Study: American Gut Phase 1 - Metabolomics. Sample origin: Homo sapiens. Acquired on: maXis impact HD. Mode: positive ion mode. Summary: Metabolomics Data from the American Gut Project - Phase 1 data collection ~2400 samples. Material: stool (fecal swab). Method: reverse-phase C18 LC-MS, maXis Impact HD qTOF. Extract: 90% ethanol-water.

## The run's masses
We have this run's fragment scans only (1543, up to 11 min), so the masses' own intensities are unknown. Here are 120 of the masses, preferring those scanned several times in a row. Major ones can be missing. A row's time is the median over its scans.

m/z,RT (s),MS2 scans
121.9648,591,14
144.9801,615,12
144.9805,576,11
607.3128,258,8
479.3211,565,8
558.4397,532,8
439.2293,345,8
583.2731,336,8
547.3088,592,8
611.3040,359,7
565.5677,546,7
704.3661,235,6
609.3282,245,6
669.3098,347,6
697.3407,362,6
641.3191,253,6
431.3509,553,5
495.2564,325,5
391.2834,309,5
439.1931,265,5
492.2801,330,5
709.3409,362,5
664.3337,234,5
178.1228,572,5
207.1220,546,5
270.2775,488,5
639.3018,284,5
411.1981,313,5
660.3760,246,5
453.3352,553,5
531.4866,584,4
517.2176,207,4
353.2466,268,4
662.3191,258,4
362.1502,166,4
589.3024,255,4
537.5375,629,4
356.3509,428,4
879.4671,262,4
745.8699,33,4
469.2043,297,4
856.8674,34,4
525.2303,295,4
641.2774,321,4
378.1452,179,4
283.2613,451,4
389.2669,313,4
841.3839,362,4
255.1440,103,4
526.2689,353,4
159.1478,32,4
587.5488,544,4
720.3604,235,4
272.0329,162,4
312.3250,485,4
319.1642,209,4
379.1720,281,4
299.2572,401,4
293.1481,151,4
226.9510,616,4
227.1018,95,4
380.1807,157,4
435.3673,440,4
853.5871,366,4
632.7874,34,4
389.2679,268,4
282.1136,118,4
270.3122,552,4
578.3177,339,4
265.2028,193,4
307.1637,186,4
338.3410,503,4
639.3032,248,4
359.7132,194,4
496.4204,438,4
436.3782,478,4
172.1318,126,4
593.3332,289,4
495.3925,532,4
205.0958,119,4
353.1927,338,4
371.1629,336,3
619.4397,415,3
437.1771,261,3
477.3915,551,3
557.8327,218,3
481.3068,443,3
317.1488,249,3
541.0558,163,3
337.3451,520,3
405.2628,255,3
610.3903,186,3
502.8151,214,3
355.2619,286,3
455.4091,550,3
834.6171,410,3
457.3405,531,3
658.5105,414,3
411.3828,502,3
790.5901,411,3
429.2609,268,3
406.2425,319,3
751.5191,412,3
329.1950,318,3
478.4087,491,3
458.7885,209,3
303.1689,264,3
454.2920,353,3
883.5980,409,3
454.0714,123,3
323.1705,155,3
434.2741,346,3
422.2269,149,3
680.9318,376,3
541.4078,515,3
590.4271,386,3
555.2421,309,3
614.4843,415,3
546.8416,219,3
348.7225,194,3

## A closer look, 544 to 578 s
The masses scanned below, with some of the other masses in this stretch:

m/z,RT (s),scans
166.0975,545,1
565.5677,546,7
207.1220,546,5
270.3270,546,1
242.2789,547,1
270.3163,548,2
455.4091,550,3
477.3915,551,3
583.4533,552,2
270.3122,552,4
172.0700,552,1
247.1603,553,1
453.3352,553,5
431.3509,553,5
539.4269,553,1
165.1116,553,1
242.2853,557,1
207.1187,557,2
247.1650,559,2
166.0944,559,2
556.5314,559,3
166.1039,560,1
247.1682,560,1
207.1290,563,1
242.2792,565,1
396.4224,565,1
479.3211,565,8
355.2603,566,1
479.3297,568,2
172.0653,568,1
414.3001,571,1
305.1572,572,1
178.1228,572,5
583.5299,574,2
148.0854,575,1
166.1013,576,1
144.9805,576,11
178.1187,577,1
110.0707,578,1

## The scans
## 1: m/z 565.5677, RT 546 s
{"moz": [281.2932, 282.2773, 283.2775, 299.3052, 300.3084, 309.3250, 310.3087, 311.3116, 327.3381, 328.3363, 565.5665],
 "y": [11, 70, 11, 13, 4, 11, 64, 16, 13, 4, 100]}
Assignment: [M+H]+ of C36H72N2O2; probably N-[2-(hexadecanoylamino)ethyl]octadecanamide, CCCCCCCCCCCCCCCCCC(=O)NCCNC(=O)CCCCCCCCCCCCCCC or a near isomer. (p = 0.73). Class: Fatty Acyls.
Peak formulas, by exact mass: m/z 565.5665 C36H73N2O2+ (precursor) | m/z 327.3381 C20H43N2O+ | m/z 310.3087 C20H40NO+ | m/z 309.3250 C20H41N2+ | m/z 299.3052 C18H39N2O+ | m/z 282.2773 C18H36NO+ | m/z 281.2932 C18H37N2+

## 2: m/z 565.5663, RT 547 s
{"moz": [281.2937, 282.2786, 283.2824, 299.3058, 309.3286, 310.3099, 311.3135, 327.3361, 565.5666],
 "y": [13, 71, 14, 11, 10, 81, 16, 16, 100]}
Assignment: [M+H]+ of C36H72N2O2; probably N-[2-(hexadecanoylamino)ethyl]octadecanamide, CCCCCCCCCCCCCCCCCC(=O)NCCNC(=O)CCCCCCCCCCCCCCC or a near isomer. (p = 0.73). Class: Fatty Acyls.
Peak formulas, by exact mass: m/z 565.5666 C36H73N2O2+ (precursor) | m/z 327.3361 C20H43N2O+ | m/z 310.3099 C20H40NO+ | m/z 299.3058 C18H39N2O+ | m/z 282.2786 C18H36NO+ | m/z 281.2937 C18H37N2+

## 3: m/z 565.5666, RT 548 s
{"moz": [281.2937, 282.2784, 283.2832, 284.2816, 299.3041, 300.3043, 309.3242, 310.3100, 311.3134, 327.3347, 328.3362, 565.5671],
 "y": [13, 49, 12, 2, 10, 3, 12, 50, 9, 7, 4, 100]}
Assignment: [M+H]+ of C36H72N2O2; probably N-[2-(hexadecanoylamino)ethyl]octadecanamide, CCCCCCCCCCCCCCCCCC(=O)NCCNC(=O)CCCCCCCCCCCCCCC or a near isomer. (p = 0.73). Class: Fatty Acyls.
Peak formulas, by exact mass: m/z 565.5671 C36H73N2O2+ (precursor) | m/z 327.3347 C20H43N2O+ | m/z 310.3100 C20H40NO+ | m/z 309.3242 C20H41N2+ | m/z 299.3041 C18H39N2O+ | m/z 282.2784 C18H36NO+ | m/z 281.2937 C18H37N2+

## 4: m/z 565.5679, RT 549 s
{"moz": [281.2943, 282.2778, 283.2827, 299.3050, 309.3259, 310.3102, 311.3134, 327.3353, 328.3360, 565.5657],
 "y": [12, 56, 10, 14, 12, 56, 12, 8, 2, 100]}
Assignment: [M+H]+ of C36H72N2O2; probably N-[2-(hexadecanoylamino)ethyl]octadecanamide, CCCCCCCCCCCCCCCCCC(=O)NCCNC(=O)CCCCCCCCCCCCCCC or a near isomer. (p = 0.73). Class: Fatty Acyls.
Peak formulas, by exact mass: m/z 565.5657 C36H73N2O2+ (precursor) | m/z 327.3353 C20H43N2O+ | m/z 310.3102 C20H40NO+ | m/z 309.3259 C20H41N2+ | m/z 299.3050 C18H39N2O+ | m/z 282.2778 C18H36NO+ | m/z 281.2943 C18H37N2+

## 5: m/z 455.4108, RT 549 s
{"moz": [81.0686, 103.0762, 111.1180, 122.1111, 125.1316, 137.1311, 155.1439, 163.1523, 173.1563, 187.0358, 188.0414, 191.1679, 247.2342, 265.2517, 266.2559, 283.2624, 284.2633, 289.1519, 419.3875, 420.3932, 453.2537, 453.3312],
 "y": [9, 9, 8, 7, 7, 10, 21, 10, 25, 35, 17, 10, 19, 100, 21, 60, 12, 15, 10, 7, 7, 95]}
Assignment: C28H55O4+; most likely C28H54O4 as [M+H]+. No structure assigned. Some main peaks are unassigned, so the spectrum may be mixed.

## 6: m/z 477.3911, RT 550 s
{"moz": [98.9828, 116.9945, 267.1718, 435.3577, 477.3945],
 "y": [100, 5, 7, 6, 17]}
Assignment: Appears at about the same time as scan 5, and together they fit one molecule, C28H54O4, as [M+H]+ there and [M+Na]+ here. That would make the ion C28H54NaO4+.

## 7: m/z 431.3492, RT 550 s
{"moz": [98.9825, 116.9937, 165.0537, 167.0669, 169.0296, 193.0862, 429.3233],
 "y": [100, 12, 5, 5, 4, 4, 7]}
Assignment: Tentative composition C28H47O3+. This scan alone may not settle the call. Some main peaks are unassigned, so the spectrum may be mixed.

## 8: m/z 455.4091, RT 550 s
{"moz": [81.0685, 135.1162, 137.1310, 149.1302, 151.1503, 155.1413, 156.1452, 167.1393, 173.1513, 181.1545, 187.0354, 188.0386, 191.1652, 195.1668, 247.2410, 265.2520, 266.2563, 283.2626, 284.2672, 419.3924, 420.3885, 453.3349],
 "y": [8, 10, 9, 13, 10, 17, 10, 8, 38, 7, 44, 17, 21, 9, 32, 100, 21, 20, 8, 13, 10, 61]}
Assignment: C28H55O4+; most likely C28H54O4 as [M+H]+. No structure assigned. Some main peaks are unassigned, so the spectrum may be mixed.

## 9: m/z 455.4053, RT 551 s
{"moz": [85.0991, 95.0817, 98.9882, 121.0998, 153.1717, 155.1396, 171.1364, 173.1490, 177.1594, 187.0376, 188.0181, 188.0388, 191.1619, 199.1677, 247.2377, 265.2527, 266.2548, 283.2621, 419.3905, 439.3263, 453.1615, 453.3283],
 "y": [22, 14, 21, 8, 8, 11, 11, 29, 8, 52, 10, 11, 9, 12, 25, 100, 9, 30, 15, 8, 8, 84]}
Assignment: No annotation.

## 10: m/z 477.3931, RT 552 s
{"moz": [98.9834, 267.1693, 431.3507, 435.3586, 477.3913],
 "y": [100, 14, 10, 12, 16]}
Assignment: Elutes with scan 5, and the two masses fit one molecule, C28H54O4, as [M+H]+ there and [M+Na]+ here. Tentatively 3-dodecanoyloxyhexadecanoic acid, CCCCCCCCCCCCCC(CC(=O)O)OC(=O)CCCCCCCCCCC or a related isomer (C28H54O4, [M+Na]+). (p = 0.56). Class: Fatty Acyls. Another ion of the same compound would help confirm this.
Peak formulas, by exact mass: m/z 477.3913 C28H54NaO4+ (precursor) | m/z 431.3507 C26H48NaO3+ (loss of C2H6O)

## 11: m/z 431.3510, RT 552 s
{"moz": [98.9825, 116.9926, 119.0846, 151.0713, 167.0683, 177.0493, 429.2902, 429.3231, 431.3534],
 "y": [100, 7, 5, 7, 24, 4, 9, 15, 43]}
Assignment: Tentative composition C28H47O3+. This scan alone may not settle the call. Some main peaks are unassigned, so the spectrum may be mixed.

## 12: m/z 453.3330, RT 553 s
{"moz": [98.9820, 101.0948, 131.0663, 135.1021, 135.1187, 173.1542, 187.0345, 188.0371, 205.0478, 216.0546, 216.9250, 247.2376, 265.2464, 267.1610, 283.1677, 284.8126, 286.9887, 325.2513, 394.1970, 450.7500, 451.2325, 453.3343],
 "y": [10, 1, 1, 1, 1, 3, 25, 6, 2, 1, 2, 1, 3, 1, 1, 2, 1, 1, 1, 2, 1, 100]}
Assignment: Tentative composition C23H50O6P+.

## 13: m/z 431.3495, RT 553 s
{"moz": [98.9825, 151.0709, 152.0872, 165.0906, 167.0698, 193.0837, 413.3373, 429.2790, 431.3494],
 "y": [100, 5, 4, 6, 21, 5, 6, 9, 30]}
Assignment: Tentative composition C28H47O3+. This scan alone may not settle the call. Some main peaks are unassigned, so the spectrum may be mixed.

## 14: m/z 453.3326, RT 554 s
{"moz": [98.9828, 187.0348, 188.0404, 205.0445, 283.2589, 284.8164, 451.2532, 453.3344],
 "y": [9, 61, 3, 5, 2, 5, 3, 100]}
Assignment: Tentative composition C28H46NaO3+. Another ion of the same compound would help confirm this.

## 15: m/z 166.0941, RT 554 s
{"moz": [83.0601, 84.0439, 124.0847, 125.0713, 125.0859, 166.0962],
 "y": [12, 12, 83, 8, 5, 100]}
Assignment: Tentative composition C10H13O2+. What was isolated is the M+1 isotope of that ion.

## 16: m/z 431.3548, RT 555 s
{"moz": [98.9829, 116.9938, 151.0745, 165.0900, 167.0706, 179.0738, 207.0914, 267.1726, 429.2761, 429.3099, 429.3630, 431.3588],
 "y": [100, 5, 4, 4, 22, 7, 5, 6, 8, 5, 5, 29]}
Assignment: Tentative composition C28H47O3+. This scan alone may not settle the call. Some main peaks are unassigned, so the spectrum may be mixed.

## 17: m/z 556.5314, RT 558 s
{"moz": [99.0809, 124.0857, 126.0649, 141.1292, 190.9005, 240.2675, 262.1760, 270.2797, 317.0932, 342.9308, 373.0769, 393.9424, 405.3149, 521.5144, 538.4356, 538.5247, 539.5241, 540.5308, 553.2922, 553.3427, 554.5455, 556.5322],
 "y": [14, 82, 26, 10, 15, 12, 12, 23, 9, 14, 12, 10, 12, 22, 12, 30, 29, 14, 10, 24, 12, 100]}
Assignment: Tentative composition C34H70NO4+.

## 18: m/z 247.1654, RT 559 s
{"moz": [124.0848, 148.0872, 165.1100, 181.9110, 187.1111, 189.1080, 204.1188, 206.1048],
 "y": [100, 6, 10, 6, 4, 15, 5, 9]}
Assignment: Tentative composition C12H19N6+. This scan alone may not settle the call. Some main peaks are unassigned, so the spectrum may be mixed.

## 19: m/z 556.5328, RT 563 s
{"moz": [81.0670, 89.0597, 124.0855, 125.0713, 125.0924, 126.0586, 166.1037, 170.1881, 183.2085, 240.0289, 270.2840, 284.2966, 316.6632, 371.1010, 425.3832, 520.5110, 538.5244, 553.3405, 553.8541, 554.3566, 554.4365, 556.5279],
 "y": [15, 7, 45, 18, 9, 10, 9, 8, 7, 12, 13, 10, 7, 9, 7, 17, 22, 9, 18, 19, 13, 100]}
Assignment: Composition C34H70NO4+; not identified further. This scan alone may not settle the call.

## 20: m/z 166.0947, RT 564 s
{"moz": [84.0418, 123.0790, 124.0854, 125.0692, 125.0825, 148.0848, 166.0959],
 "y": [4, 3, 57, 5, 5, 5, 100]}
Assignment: Ranked ion formulas (unconfirmed): C6H13N3NaO+ 0.48.

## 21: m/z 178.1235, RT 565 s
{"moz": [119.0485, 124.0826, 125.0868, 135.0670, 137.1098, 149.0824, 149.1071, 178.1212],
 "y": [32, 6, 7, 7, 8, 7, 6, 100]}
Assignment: Composition C11H16NO+; not identified further. This scan alone may not settle the call. (p = 0.97).
Possible structures for C11H16NO [M]+ (probability): trimethyl(phenacyl)azanium, C[N+](C)(C)CC(=O)c1ccccc1: 13% | [(E)-2-(4-hydroxyphenyl)ethenyl]-trimethylazanium, C[N+](C)(C)C=Cc1ccc(O)cc1: 5% | not listed: 82%
Peak formulas, by exact mass: m/z 178.1212 C11H16NO+ (precursor) | m/z 149.0824 C9H11NO+• | m/z 135.0670 C8H9NO+• | m/z 119.0485 C8H7O+ (loss of C3H9N)

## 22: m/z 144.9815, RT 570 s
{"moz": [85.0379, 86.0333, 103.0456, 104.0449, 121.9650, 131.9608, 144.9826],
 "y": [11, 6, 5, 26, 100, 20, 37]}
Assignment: Tentative composition C2H7ClO3P+. This scan alone may not settle the call. Some main peaks are unassigned, so the spectrum may be mixed.

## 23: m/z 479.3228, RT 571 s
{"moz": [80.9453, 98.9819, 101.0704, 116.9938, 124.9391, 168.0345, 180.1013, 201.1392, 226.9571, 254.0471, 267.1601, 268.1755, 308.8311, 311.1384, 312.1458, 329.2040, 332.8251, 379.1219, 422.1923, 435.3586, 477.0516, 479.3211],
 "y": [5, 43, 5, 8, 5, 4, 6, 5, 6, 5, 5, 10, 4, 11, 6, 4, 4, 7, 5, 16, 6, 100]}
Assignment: Tentative composition C28H44N2NaO3+. Another ion of the same compound would help confirm this.

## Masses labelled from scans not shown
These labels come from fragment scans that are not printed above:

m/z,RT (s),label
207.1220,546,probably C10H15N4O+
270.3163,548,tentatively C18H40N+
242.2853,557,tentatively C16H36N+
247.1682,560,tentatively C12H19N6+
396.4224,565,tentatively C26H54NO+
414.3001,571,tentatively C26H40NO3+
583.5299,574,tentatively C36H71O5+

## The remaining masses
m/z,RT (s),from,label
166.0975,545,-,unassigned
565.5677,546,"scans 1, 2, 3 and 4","likely N-[2-(hexadecanoylamino)ethyl]octadecanamide or an isomer, C36H72N2O2 [M+H]+, usually a lab contaminant"
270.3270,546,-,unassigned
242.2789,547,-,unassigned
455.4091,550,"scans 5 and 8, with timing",probably [M+H]+ of the molecule that gives 477.3915 (tentatively 3-dodecanoyloxyhexadecanoic acid or an isomer)
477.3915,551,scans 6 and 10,"tentatively 3-dodecanoyloxyhexadecanoic acid or an isomer, C28H54O4 [M+Na]+"
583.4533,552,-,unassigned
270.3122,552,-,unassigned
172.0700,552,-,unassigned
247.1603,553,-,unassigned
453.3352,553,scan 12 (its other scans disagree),tentatively C23H50O6P+
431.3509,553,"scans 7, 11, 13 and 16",tentatively C28H47O3+ (the spectrum may be mixed)
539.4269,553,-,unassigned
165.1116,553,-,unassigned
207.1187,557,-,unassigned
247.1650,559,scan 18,tentatively C12H19N6+ (the spectrum may be mixed)
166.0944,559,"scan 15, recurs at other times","perhaps an isotope peak of C10H13O2+ (perhaps background, or a peak's tail)"
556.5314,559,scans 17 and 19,tentatively C34H70NO4+
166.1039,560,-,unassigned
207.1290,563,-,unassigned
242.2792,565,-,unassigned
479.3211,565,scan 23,tentatively C28H44N2NaO3+
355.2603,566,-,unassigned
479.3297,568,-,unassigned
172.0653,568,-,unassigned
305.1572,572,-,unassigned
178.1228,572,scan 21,probably C11H16NO+
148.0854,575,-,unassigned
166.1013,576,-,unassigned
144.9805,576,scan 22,tentatively C2H7ClO3P+ (the spectrum may be mixed)
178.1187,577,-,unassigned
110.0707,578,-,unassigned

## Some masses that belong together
- At 551 s, 2 masses probably come from one molecule, tentatively 3-dodecanoyloxyhexadecanoic acid or an isomer (C28H54O4): 477.3915 [M+Na]+ and 455.4091 [M+H]+.